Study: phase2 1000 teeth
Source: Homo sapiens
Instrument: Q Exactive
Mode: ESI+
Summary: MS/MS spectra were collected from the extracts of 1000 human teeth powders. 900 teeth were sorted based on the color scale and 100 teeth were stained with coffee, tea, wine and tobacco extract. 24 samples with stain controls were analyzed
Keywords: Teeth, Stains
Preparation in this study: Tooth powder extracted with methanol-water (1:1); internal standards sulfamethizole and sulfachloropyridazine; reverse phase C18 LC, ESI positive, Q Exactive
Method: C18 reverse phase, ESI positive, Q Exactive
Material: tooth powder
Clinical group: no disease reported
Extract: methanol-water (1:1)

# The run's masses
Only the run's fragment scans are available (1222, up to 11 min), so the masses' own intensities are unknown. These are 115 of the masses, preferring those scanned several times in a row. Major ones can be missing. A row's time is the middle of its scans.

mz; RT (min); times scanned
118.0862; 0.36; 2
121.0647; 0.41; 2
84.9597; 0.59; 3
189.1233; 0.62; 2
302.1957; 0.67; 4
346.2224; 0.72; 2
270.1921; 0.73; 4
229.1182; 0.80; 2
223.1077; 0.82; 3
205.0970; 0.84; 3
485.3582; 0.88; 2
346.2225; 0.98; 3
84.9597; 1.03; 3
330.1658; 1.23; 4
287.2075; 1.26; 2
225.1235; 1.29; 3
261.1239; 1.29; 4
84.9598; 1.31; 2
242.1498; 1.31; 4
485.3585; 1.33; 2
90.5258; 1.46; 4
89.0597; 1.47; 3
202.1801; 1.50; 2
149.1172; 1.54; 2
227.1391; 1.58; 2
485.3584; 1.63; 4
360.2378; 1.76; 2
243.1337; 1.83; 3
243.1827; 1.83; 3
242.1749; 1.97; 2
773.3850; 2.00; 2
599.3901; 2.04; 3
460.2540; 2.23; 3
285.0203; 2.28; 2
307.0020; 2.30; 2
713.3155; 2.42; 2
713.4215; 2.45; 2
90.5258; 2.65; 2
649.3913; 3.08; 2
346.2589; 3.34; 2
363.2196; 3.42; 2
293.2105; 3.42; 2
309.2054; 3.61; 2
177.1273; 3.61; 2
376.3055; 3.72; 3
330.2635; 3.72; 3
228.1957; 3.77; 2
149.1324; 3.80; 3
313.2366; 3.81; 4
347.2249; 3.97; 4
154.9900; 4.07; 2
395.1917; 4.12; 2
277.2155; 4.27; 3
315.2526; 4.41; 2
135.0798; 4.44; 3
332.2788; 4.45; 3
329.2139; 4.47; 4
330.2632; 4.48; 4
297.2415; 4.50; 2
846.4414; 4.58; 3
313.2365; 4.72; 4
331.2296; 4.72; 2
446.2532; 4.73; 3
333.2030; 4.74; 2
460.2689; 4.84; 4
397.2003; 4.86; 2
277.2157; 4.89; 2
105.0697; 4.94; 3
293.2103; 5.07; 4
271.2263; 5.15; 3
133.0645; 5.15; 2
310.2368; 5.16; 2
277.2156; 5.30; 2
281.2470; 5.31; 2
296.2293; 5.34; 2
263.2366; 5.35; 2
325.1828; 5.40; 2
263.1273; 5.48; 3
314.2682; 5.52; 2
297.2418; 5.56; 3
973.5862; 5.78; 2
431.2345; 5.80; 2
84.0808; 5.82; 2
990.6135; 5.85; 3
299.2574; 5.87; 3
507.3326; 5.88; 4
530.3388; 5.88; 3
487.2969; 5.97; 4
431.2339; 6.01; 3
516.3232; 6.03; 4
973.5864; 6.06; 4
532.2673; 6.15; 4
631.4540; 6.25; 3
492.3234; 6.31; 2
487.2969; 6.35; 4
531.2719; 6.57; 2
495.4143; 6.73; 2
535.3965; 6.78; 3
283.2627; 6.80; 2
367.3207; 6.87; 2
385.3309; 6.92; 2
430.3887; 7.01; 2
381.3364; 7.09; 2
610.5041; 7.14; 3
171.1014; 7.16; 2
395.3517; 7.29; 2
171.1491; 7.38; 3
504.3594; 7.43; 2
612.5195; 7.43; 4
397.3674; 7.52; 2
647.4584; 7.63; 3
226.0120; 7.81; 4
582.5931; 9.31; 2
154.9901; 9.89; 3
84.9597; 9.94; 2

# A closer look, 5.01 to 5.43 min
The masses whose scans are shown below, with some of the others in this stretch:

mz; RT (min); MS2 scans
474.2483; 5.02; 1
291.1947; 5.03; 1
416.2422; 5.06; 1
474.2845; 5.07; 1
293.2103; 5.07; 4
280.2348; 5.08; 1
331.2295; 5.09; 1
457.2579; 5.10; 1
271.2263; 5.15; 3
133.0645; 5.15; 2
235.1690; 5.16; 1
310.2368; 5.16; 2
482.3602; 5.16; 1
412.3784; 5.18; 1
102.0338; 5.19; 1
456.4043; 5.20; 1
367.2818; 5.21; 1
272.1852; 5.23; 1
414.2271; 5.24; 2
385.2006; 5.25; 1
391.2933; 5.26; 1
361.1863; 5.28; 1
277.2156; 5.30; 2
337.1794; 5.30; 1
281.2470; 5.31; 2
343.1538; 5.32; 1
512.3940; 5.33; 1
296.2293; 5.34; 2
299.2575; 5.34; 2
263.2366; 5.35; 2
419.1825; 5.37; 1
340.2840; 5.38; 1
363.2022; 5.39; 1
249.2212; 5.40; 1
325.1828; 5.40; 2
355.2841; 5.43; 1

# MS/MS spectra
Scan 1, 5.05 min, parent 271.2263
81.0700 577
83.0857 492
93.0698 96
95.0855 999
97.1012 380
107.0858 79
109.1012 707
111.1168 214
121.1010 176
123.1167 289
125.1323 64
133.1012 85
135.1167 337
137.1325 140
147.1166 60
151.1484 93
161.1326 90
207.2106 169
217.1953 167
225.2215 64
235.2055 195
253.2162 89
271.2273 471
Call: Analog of 12-Hydroxy lauric acid (O=C(O)CCCCCCCCCCCO); mass difference +54.0470, +C4H6. (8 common, 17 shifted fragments) That gives C16H30O3 ([M+H]+). The formula is firmer than the structure.

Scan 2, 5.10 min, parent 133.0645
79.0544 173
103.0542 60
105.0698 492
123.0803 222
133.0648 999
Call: Ion formula C9H9O+; adduct and structure open. Class: Benzene and substituted derivatives.

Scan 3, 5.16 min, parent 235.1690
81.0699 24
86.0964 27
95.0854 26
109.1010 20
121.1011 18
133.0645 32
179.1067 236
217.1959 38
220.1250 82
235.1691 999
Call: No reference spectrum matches. No formula scored well. Losses from the precursor: C4H8 to 179.1067. Low-mass fragments fit 121.1011 C9H13+, 109.1010 C8H13+, 95.0854 C7H11+, 86.0964 C5H12N+, 81.0699 C6H9+.

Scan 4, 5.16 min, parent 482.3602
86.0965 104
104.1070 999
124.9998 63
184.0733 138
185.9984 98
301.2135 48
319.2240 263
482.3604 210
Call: Assigned product ions: 184.0733 C5H15NO4P+, 104.1070 C5H14NO+. Likely the lipid LPC O-16:0 (C24H52NO6P, [M+H]+).

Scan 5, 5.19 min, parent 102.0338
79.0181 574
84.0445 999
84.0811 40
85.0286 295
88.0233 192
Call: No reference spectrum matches. No formula scored well.

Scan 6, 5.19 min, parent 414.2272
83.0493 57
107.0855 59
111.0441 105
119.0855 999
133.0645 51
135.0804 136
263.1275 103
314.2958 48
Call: Likely formula C24H28O5 ([M+NH4]+, ion C24H32NO5+).

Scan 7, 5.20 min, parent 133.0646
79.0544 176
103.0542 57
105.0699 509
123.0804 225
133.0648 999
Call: Ion formula C9H9O+; adduct and structure open. Class: Benzene and substituted derivatives.

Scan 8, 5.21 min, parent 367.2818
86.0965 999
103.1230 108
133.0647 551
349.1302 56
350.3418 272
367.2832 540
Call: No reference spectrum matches. No formula scored well. Low-mass fragments fit 103.1230 C5H15N2+, 86.0965 C5H12N+.

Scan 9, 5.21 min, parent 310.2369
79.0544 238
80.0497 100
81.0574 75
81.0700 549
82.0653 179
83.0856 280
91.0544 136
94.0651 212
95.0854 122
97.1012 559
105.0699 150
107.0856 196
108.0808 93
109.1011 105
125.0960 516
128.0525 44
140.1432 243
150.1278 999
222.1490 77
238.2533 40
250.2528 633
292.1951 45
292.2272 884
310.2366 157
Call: Ion formula C18H32NO3+; adduct and structure open.

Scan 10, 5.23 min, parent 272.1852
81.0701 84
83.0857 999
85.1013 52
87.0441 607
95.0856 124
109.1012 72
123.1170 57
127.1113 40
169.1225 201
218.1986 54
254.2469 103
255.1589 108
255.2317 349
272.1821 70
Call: Assigned product ions: 255.1589 C14H23O4+, 169.1225 C10H17O2+, 95.0856 C7H11+, 87.0441 C4H7O2+, 83.0857 C6H11+, 81.0701 C6H9+. [M+NH4]+ of C14H22O4; best candidate, uncertain: 6-(2-methylprop-2-enoyloxy)hexyl 2-methylprop-2-enoate, C=C(C)C(=O)OCCCCCCOC(=O)C(=C)C.
Possible structures for C14H22O4 [M+NH4]+ (probability):
  6-(2-methylprop-2-enoyloxy)hexyl 2-methylprop-2-enoate, C=C(C)C(=O)OCCCCCCOC(=O)C(=C)C: 63%
  6-but-2-enoyloxyhexyl but-2-enoate, CC=CC(=O)OCCCCCCOC(=O)C=CC: 5%
  not listed: 32%

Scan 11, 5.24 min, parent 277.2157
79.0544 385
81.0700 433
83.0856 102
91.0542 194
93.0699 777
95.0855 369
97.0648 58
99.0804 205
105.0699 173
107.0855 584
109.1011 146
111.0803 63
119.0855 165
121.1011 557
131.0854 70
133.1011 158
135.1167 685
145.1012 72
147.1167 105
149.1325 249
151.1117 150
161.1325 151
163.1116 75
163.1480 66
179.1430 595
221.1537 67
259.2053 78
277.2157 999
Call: Ion formula C18H29O2+; adduct and structure open.

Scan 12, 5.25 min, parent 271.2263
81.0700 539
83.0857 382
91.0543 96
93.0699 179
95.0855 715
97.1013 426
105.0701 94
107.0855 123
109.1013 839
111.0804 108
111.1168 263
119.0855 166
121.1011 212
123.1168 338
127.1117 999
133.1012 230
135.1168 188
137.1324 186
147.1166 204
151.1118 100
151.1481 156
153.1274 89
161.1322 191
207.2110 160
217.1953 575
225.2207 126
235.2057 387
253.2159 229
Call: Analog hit: FA 18:2;O | [M+H]+ | delta -26.0157 | -C2H2. 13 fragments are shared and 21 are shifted. Ion C16H31O3+, neutral C16H30O3. Treat the relationship as a lead only.

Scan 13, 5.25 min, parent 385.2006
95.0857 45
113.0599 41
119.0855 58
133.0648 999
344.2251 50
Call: Likely formula C23H28O5 ([M+H]+, ion C23H29O5+).
Possible structures for C23H28O5 [M+H]+ (probability):
  Cc1ccc(C2OC(CO)C3OC(c4ccc(C)c(C)c4)OCC3O2)cc1C: 16%
  1,7-bis(3,4-dimethylphenyl)hepta-1,6-diene-2,3,4,5,6-pentol, Cc1ccc(C=C(O)C(O)C(O)C(O)C(O)=Cc2ccc(C)c(C)c2)cc1C: 4%
  not listed: 80%

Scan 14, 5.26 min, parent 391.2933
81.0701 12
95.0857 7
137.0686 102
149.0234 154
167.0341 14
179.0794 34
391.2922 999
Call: Ion formula C21H40N2NaO3+; adduct and structure open.

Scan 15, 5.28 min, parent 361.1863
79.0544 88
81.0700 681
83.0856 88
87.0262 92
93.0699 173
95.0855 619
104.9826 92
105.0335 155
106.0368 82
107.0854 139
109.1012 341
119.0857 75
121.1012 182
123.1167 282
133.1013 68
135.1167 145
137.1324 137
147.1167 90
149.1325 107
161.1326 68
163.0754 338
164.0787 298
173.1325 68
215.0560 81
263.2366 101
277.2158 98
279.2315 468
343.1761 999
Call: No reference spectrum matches. Formula candidates: C18H25N4O4+, score 0.53; C17H29O8+, score 0.39. If right, neutral C18H24N4O4, [M+H]+. Losses from the precursor: H2O to 343.1761. Low-mass fragments fit 123.1167 C9H15+, 121.1012 C9H13+, 109.1012 C8H13+, 95.0855 C7H11+, 81.0700 C6H9+.

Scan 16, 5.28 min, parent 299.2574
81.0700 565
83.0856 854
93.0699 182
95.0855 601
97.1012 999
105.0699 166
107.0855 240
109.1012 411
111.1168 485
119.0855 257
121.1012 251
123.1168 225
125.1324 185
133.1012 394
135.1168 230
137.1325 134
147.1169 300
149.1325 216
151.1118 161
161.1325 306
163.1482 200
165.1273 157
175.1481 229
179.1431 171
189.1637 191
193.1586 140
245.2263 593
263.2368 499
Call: Likely formula C18H34O3 ([M+H]+, ion C18H35O3+).
Possible structures for C18H34O3 [M+H]+ (probability):
  FA 18:1+1O, CCCCCCCCC1OC1CCCCCCCC(=O)O: 31%
  10-Oxooctadecanoic acid, CCCCCCCCC(=O)CCCCCCCCC(=O)O: 5%
  12-Oxooctadecanoic acid, CCCCCCC(=O)CCCCCCCCCCC(=O)O: 4%
  not listed: 60%

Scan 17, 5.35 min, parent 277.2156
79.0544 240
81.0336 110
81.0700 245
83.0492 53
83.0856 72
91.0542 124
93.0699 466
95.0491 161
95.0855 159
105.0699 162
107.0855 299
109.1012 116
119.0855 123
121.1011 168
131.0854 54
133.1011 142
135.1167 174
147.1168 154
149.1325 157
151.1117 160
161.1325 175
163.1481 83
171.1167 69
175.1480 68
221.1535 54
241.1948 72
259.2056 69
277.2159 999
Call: Ion formula C18H29O2+; adduct and structure open.

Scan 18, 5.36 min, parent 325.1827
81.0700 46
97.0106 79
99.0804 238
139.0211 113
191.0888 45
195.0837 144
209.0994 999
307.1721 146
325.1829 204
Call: Assigned ions: 307.1721 C18H27O2S+, 209.0994 C12H17OS+, 195.0837 C11H15OS+, 99.0804 C6H11O+. Ion formula C18H29O3S+; adduct and structure open.

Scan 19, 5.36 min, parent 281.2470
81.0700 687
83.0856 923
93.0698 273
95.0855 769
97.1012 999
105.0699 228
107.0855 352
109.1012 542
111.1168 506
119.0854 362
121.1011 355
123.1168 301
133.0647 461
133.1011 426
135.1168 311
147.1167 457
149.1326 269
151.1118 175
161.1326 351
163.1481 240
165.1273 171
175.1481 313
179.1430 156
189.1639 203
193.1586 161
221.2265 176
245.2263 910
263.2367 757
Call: Elutes with scan 16, and together they fit one molecule, C18H34O3, as [M+H]+ there and [M+H-H2O]+ here. The ion is then C18H33O2+.

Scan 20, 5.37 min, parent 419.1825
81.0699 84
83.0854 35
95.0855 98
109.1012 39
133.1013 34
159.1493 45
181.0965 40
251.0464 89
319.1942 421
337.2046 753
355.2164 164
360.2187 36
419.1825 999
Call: Best ion formula, uncertain: C24H28NaO5+. Another ion of the same compound would help confirm this.

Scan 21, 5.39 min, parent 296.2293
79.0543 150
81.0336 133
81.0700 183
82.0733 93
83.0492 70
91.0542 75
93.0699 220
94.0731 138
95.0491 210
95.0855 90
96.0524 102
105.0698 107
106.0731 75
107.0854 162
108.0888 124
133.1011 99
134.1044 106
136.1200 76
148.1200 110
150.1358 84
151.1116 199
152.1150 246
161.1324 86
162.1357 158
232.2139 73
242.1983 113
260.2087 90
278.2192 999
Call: Ion formula C18H31O3+; adduct and structure open. What was isolated is the M+1 isotope of that ion.

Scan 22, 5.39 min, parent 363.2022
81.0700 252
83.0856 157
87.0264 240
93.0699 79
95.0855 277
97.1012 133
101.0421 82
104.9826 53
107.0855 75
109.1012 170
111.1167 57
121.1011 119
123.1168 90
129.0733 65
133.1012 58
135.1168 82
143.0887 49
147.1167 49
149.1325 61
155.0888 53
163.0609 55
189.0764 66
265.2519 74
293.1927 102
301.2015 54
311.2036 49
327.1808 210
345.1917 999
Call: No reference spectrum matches. Formula candidates: C18H27N4O4+, score 0.55; C17H31O8+, score 0.41. If right, neutral C18H26N4O4, [M+H]+. Losses from the precursor: H2O to 345.1917, 2 H2O to 327.1808. Low-mass fragments fit 109.1012 C8H13+, 97.1012 C7H13+, 95.0855 C7H11+, 83.0856 C6H11+, 81.0700 C6H9+.

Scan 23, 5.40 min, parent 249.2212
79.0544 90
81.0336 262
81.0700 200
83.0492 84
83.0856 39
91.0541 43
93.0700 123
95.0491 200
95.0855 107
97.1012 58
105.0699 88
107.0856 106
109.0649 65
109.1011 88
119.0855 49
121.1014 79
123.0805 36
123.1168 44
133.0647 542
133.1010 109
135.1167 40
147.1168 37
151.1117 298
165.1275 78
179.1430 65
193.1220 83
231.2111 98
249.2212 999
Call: Ion formula C17H29O+; adduct and structure open.

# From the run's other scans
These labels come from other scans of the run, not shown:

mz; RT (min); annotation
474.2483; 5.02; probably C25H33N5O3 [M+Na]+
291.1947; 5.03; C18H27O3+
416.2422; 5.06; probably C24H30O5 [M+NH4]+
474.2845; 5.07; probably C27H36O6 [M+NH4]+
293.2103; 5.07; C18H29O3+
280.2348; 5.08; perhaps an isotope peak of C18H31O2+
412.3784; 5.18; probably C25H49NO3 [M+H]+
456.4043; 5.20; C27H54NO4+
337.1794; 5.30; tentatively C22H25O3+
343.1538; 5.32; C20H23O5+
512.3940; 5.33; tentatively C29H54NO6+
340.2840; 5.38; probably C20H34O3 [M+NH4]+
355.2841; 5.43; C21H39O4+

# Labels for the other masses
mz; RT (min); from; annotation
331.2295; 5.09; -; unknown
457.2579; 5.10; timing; probably [M+H]+ of the molecule that gives 474.2845 (C27H36O6)
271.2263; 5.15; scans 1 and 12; probably C16H30O3 [M+H]+
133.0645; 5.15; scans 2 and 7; C9H9O+
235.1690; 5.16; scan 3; unknown
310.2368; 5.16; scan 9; C18H32NO3+
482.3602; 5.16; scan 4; likely LPC O-16:0, C24H52NO6P [M+H]+
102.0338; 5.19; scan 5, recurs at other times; unknown (perhaps background, or a peak's tail)
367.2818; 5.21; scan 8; unknown
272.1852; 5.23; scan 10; tentatively 6-(2-methylprop-2-enoyloxy)hexyl 2-methylprop-2-enoate, C14H22O4 [M+NH4]+
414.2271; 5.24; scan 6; probably C24H28O5 [M+NH4]+
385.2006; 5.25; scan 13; probably C23H28O5 [M+H]+
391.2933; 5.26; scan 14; probably C21H40N2NaO3+
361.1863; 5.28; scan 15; unknown
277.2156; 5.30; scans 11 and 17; C18H29O2+
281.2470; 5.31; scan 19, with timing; probably [M+H-H2O]+ of the molecule that gives 299.2575 (C18H34O3)
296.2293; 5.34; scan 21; perhaps an isotope peak of C18H31O3+
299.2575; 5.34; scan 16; probably C18H34O3 [M+H]+
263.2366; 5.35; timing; probably [M+H-2H2O]+ of the molecule that gives 299.2575 (C18H34O3)
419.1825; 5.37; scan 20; tentatively C24H28NaO5+
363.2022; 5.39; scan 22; unknown
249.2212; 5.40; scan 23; C17H29O+
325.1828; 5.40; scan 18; C18H29O3S+

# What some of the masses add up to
- At 5.07 min, 2 masses probably come from one molecule, C27H36O6: 474.2845 [M+NH4]+ and 457.2579 [M+H]+.
- At 5.34 min, 3 masses probably come from one molecule, C18H34O3: 299.2575 [M+H]+, 281.2470 [M+H-H2O]+ and 263.2366 [M+H-2H2O]+.